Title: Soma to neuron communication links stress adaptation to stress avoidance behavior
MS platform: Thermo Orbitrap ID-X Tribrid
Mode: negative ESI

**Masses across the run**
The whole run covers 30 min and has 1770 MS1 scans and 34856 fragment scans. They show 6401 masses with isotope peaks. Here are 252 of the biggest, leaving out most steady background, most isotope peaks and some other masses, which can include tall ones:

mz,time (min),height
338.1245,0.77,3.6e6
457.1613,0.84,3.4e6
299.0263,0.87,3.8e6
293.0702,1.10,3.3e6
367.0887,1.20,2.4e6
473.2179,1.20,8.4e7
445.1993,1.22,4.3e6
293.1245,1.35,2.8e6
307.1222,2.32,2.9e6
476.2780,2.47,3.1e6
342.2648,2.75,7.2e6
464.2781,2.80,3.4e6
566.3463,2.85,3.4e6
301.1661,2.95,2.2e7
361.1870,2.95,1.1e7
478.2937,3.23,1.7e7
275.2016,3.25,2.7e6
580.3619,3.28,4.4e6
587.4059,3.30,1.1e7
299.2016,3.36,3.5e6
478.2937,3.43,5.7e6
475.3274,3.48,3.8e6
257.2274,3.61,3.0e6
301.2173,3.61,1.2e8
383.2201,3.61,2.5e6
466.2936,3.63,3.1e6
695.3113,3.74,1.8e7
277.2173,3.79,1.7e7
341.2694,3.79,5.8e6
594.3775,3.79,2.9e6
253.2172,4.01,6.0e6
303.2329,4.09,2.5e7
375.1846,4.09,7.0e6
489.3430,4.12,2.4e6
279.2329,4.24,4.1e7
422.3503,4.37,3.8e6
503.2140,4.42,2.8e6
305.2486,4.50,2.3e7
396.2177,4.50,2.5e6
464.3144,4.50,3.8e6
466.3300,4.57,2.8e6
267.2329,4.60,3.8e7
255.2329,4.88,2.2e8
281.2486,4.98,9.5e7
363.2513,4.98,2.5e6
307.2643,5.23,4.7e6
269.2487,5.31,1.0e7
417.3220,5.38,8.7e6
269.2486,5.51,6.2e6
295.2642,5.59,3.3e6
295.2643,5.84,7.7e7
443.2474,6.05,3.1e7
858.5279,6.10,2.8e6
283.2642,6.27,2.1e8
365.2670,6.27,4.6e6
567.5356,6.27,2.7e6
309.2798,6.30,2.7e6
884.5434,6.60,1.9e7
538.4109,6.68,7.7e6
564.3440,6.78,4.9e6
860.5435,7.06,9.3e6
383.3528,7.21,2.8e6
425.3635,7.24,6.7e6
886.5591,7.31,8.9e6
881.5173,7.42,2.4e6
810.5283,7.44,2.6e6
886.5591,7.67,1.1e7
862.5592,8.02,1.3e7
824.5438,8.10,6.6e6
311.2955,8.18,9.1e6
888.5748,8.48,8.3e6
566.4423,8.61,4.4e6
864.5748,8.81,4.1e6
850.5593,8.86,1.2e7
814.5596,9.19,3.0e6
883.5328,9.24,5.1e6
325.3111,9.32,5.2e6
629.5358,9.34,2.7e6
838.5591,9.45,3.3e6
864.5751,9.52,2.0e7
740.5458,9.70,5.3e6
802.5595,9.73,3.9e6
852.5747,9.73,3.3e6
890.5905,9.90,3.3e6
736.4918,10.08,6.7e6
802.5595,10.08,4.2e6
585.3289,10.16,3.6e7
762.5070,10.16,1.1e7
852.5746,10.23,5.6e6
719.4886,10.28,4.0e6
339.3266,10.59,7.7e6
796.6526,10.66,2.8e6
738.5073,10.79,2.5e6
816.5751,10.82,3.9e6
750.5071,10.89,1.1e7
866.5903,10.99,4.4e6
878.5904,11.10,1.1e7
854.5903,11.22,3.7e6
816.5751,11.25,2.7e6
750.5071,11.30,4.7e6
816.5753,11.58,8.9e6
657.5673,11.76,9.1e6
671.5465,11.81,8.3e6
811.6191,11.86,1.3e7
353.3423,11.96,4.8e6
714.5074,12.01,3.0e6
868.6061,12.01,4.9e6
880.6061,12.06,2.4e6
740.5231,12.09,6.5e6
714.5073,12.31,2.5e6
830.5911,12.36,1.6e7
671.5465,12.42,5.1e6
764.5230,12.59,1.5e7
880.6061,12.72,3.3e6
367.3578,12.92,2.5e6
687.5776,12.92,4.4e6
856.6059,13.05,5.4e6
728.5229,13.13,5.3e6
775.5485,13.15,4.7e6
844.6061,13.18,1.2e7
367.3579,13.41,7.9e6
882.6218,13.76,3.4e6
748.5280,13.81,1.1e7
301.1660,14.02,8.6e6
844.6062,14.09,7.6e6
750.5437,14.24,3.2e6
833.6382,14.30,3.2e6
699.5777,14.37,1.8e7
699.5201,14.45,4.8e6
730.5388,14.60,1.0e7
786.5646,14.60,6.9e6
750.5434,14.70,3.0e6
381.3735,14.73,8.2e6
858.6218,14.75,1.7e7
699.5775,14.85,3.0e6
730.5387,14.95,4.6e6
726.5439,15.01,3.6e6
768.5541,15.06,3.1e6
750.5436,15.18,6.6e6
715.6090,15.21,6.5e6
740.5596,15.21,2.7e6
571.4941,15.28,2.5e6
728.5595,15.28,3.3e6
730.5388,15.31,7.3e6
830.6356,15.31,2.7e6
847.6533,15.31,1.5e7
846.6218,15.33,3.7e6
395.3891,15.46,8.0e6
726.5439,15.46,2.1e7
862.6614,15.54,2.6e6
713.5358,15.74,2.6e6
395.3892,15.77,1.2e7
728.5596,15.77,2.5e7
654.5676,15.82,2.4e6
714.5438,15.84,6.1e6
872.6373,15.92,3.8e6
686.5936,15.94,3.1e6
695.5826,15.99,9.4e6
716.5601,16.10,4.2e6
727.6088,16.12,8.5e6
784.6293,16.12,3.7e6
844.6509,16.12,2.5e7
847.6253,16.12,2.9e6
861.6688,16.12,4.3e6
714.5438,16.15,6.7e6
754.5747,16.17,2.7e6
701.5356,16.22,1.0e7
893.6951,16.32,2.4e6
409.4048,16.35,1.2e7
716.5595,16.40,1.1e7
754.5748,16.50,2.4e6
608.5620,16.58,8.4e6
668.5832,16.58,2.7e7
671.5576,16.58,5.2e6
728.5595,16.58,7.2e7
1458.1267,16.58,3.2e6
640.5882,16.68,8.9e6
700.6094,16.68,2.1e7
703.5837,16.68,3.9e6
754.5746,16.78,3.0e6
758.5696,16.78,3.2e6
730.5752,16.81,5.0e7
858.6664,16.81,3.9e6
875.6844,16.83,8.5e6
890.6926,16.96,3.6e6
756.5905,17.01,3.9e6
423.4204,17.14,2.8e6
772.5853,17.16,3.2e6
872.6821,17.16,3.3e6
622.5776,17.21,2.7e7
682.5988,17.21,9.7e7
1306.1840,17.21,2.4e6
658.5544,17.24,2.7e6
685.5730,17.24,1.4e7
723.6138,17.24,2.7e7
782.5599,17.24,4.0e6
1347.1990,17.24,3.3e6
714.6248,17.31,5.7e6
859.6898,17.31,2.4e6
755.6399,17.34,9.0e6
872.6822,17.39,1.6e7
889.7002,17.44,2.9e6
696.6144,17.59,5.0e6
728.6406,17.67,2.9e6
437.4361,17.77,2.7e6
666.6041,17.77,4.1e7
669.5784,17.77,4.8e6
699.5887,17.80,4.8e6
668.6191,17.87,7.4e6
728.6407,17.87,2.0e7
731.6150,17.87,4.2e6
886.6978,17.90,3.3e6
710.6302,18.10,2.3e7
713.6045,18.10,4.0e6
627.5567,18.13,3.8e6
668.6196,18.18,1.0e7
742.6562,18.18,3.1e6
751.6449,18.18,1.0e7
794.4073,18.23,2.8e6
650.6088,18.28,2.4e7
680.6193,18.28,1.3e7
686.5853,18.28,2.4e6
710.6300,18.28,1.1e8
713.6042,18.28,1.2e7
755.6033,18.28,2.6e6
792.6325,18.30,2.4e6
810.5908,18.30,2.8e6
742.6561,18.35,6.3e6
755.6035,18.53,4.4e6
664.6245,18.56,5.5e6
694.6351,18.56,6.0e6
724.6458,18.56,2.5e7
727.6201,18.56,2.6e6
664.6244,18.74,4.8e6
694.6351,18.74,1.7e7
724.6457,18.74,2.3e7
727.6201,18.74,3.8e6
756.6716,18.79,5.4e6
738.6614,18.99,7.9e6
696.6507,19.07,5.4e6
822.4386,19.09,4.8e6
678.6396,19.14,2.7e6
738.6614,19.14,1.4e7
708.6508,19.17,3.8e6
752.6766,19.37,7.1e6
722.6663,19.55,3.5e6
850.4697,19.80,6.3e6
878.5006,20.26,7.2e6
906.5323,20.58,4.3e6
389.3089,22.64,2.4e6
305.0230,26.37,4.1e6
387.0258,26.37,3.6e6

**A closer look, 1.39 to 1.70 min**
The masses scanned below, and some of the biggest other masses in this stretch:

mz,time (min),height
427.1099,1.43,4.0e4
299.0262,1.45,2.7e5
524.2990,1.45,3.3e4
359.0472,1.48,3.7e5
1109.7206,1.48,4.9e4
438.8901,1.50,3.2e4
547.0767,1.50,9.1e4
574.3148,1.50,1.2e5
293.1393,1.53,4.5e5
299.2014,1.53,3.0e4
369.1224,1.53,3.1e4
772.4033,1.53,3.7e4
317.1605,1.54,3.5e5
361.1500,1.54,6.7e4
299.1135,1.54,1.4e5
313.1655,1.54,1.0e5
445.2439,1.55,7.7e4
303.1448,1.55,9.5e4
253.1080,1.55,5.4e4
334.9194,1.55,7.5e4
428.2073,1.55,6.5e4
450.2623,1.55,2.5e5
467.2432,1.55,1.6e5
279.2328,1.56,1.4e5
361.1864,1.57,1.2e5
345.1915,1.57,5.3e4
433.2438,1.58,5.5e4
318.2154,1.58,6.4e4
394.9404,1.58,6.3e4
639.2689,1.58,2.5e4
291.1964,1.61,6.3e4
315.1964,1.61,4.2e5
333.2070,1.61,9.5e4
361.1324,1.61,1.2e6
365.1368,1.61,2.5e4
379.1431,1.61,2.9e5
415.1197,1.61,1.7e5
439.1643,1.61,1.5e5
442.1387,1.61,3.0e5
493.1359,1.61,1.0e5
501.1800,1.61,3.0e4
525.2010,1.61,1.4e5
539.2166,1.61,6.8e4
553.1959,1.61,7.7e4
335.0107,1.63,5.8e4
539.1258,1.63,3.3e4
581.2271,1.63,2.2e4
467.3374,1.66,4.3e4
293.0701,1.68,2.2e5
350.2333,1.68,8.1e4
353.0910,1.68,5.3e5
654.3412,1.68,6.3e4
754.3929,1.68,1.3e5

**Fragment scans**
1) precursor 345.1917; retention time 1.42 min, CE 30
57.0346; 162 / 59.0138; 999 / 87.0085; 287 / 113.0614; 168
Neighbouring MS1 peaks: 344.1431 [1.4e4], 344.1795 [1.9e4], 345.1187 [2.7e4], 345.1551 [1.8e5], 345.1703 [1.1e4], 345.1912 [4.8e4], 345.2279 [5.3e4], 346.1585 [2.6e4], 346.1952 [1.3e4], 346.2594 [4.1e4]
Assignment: The ion is C17H29O7-. Estimated probability 0.98.
Peaks: 57.0346 C3H5O- | 59.0138 C2H3O2- | 87.0085 C3H3O3- | 113.0614 C6H9O2-

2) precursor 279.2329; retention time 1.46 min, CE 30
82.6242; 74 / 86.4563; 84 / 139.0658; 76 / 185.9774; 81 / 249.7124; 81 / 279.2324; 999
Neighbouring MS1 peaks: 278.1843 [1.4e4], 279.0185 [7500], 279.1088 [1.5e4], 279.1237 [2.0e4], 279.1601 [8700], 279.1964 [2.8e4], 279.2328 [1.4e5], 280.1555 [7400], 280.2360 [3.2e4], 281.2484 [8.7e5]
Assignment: The ion is C18H31O2-. This scan alone may not settle the call.

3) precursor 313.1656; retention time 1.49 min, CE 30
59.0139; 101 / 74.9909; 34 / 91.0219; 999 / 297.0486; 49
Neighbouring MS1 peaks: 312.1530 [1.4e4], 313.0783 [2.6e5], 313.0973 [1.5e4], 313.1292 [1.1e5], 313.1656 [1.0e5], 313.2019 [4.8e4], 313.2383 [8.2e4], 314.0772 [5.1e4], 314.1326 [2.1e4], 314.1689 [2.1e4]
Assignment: Ion formula probably C16H25O6-. This scan alone may not settle the call. Some main peaks are unassigned, so the spectrum may be mixed. The spectrum may be mixed.

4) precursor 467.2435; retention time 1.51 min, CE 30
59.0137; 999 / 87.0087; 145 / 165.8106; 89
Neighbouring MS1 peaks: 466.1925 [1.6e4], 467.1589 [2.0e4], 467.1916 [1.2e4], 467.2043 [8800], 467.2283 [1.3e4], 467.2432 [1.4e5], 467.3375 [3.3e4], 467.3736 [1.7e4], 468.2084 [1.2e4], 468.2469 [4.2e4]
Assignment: Ion formula probably C28H35O6-. Estimated probability 0.64.
Peaks: 59.0137 C2H3O2- | 87.0087 C3H3O3-
Structure candidates for C28H36O6 [M-H]-, most likely first: CC(=O)OC1CC2C(C)(C)C(=O)C=CC2(C)C2CCC3(C)C(=CCC3C3=CC(O)OC3=O)C12C (0.08) | CC(=O)OC1CC2C(C)(C)C(=O)C=CC2(C)C2CCC3(C)C(=CCC3C3=CC(=O)OC3O)C12C (0.03) | something else (0.89)

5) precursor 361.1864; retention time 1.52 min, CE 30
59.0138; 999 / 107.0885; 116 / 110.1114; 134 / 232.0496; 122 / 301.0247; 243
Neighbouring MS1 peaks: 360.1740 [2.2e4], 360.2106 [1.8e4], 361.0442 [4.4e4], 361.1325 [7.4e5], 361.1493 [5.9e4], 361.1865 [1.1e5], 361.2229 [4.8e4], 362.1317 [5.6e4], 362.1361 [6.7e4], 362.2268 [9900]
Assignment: Ion formula probably C17H29O8-. Estimated probability 0.90. The spectrum may be mixed.
Peaks: 59.0138 C2H3O2-

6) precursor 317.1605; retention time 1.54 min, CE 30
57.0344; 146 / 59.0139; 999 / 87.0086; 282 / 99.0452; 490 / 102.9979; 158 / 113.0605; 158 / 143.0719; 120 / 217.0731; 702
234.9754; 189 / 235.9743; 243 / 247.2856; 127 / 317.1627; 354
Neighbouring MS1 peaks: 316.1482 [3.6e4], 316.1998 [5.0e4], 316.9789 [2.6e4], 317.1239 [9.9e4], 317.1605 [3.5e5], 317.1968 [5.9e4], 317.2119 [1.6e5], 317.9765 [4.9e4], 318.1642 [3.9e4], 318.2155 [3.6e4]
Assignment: Ion formula probably C15H25O7-. Estimated probability 0.84. The spectrum may be mixed.
Peaks: 57.0344 C3H5O- | 59.0139 C2H3O2- | 87.0086 C3H3O3- | 99.0452 C5H7O2- | 113.0605 C6H9O2- | 143.0719 C7H11O3- | 317.1627 C15H25O7- precursor

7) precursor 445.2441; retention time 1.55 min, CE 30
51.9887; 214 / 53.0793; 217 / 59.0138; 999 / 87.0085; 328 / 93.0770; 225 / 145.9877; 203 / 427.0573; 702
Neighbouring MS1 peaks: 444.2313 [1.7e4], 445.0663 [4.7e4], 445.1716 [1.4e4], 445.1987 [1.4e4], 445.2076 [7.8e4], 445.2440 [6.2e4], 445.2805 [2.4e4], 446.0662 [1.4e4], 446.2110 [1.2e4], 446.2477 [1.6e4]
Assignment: Ion formula probably C22H37O9-. This ion alone may not settle the call. Some main peaks are unassigned, so the spectrum may be mixed. The spectrum may be mixed.

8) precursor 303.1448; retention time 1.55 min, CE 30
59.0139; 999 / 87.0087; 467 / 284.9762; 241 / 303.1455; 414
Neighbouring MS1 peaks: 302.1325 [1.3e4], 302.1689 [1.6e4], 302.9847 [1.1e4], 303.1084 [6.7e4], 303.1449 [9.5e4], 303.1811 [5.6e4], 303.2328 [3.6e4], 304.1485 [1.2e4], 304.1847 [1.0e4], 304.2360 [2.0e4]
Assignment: The ion is C14H23O7-. This scan alone may not settle the call. Estimated probability 0.96. The spectrum may be mixed.
Peaks: 59.0139 C2H3O2- | 87.0087 C3H3O3- | 303.1455 C14H23O7- precursor

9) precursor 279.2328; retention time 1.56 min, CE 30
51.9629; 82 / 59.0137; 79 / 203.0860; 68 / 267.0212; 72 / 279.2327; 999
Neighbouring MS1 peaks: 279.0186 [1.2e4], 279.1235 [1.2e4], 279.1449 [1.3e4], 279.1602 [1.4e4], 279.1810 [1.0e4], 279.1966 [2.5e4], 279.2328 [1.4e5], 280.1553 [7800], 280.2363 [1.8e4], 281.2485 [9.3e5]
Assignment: The ion is C18H31O2-. This ion alone may not settle the call.

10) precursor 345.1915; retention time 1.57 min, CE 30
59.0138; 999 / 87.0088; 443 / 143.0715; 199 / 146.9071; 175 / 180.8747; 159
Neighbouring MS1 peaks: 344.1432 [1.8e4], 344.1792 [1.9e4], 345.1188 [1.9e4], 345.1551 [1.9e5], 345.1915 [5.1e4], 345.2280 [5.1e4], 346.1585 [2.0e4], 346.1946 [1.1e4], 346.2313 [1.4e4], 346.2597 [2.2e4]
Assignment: Ion formula probably C17H29O7-. Estimated probability 0.85. The spectrum may be mixed.
Peaks: 59.0138 C2H3O2- | 87.0088 C3H3O3- | 143.0715 C7H11O3-

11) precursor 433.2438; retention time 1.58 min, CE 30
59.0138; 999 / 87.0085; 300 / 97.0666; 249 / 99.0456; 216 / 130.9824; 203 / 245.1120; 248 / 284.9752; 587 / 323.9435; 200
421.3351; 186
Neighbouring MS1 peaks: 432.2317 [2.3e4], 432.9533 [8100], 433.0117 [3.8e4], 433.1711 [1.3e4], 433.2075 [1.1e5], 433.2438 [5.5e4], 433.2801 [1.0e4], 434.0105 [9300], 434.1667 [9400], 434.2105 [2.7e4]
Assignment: Ion formula probably C21H37O9-. This ion alone may not settle the call. Estimated probability 0.83. The spectrum may be mixed.
Peaks: 59.0138 C2H3O2- | 87.0085 C3H3O3- | 97.0666 C6H9O- | 99.0456 C5H7O2-

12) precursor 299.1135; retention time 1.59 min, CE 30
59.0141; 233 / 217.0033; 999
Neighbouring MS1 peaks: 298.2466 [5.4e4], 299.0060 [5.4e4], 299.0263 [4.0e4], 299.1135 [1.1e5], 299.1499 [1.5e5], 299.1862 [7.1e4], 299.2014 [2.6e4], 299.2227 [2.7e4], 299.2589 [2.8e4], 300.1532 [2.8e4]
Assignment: The ion is C14H19O7-. This ion alone may not settle the call. The spectrum may be mixed.

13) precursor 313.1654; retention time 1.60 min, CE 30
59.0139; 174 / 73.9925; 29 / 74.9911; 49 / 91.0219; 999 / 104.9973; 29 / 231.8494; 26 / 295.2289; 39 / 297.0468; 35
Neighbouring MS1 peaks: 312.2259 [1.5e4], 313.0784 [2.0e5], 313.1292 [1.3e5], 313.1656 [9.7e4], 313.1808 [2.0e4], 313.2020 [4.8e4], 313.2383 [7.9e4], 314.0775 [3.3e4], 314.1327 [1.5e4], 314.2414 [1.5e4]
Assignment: Ion formula probably C16H25O6-. This scan alone may not settle the call. Some main peaks are unassigned, so the spectrum may be mixed. The spectrum may be mixed.

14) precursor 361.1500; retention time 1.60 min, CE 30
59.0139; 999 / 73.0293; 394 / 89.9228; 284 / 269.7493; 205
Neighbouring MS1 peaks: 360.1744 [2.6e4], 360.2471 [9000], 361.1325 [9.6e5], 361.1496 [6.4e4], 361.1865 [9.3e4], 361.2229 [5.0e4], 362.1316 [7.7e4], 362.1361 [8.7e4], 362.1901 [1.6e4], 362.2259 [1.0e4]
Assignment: The ion is C16H25O9-. Estimated probability 0.93.
Peaks: 59.0139 C2H3O2- | 73.0293 C3H5O2-

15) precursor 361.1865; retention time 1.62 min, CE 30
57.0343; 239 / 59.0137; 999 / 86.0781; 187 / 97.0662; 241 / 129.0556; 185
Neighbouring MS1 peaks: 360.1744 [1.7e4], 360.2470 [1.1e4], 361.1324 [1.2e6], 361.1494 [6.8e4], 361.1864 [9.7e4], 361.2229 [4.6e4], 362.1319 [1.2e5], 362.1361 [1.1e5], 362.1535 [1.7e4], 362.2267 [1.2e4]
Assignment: The ion is C17H29O8-. Estimated probability 0.96.
Peaks: 57.0343 C3H5O- | 59.0137 C2H3O2- | 97.0662 C6H9O- | 129.0556 C6H9O3-

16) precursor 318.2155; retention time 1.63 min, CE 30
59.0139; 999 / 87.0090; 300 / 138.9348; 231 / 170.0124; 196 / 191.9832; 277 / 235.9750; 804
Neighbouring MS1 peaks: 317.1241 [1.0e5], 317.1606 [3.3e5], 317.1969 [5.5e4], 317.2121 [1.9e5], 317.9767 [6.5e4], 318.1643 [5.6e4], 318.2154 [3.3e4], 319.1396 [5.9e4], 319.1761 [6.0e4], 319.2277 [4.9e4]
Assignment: Ion formula probably C20H29O3-. What was isolated is the M+1 isotope of that ion. The spectrum may be mixed.

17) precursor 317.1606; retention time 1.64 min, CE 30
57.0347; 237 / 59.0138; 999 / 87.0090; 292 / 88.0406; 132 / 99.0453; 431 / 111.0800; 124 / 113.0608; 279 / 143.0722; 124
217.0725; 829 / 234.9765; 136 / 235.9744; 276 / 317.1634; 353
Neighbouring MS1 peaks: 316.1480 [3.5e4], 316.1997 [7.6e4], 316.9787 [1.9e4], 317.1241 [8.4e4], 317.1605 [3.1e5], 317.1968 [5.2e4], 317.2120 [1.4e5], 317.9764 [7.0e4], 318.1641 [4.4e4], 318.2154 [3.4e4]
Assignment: Ion formula probably C15H25O7-. Estimated probability 0.84. The spectrum may be mixed.
Peaks: 57.0347 C3H5O- | 59.0138 C2H3O2- | 87.0090 C3H3O3- | 99.0453 C5H7O2- | 113.0608 C6H9O2- | 143.0722 C7H11O3- | 217.0725 C9H13O6- | 317.1634 C15H25O7- precursor

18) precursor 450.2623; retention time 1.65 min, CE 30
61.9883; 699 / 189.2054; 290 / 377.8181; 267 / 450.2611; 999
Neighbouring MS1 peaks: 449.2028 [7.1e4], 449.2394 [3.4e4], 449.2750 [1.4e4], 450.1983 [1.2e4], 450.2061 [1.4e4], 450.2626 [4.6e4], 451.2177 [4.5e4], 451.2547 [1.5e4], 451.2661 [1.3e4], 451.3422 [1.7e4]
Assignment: Ion formula probably C21H41NO7P-. This scan alone may not settle the call. Estimated probability 0.71.

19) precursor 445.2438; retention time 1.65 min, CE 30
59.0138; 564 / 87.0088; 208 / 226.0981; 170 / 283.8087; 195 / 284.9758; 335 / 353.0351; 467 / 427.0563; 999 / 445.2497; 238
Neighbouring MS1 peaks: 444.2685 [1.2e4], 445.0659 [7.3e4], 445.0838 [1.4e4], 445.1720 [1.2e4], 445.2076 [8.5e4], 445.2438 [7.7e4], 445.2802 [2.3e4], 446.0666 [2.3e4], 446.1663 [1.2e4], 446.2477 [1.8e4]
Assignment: Ion formula probably C22H37O9-. This ion alone may not settle the call. Some main peaks are unassigned, so the spectrum may be mixed. The spectrum may be mixed.

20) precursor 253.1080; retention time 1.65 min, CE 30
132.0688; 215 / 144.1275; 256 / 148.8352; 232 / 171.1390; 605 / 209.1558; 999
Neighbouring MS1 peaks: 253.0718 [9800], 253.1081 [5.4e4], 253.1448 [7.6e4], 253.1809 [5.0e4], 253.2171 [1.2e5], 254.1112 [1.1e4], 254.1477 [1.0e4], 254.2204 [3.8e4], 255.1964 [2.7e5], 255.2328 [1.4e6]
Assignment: The ion is C13H17O5-. This ion alone may not settle the call. The spectrum may be mixed.

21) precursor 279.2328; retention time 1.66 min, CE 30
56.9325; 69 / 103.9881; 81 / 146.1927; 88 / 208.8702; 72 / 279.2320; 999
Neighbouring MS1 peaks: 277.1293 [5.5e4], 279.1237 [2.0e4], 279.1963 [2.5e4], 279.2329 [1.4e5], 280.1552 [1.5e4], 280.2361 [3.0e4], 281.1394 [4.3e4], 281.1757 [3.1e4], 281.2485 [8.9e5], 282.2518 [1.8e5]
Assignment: Ion formula probably C18H31O2-. This ion alone may not settle the call.

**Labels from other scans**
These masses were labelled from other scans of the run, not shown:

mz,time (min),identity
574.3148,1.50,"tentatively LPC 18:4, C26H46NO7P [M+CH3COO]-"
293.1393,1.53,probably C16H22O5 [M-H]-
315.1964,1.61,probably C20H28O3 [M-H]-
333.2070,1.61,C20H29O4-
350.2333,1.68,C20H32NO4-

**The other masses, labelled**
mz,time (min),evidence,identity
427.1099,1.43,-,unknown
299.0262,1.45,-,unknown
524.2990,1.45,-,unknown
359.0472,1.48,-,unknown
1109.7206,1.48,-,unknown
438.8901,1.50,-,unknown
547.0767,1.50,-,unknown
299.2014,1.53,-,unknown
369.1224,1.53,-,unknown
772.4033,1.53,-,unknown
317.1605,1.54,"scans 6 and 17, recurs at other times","tentatively C15H25O7- (the spectrum may be mixed) (perhaps background, or a peak's tail)"
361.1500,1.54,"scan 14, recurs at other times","C16H25O9- (perhaps background, or a peak's tail)"
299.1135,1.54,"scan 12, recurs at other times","probably C14H19O7- (the spectrum may be mixed) (perhaps background, or a peak's tail)"
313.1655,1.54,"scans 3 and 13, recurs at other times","tentatively C16H25O6- (the spectrum may be mixed) (perhaps background, or a peak's tail)"
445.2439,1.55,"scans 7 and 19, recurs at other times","tentatively C22H37O9- (the spectrum may be mixed) (perhaps background, or a peak's tail)"
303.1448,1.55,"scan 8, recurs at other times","probably C14H23O7- (the spectrum may be mixed) (perhaps background, or a peak's tail)"
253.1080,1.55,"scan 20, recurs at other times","probably C13H17O5- (the spectrum may be mixed) (perhaps background, or a peak's tail)"
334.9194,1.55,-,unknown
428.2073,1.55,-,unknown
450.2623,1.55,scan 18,tentatively C21H41NO7P-
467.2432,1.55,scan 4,tentatively C28H35O6-
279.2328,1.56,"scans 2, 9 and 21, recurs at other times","probably C18H31O2- (perhaps background, or a peak's tail)"
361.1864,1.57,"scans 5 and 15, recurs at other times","tentatively C17H29O8- (the spectrum may be mixed) (perhaps background, or a peak's tail)"
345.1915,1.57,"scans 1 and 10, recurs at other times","C17H29O7- (perhaps background, or a peak's tail)"
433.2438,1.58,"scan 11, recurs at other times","tentatively C21H37O9- (the spectrum may be mixed) (perhaps background, or a peak's tail)"
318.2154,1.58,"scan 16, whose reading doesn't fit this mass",unknown
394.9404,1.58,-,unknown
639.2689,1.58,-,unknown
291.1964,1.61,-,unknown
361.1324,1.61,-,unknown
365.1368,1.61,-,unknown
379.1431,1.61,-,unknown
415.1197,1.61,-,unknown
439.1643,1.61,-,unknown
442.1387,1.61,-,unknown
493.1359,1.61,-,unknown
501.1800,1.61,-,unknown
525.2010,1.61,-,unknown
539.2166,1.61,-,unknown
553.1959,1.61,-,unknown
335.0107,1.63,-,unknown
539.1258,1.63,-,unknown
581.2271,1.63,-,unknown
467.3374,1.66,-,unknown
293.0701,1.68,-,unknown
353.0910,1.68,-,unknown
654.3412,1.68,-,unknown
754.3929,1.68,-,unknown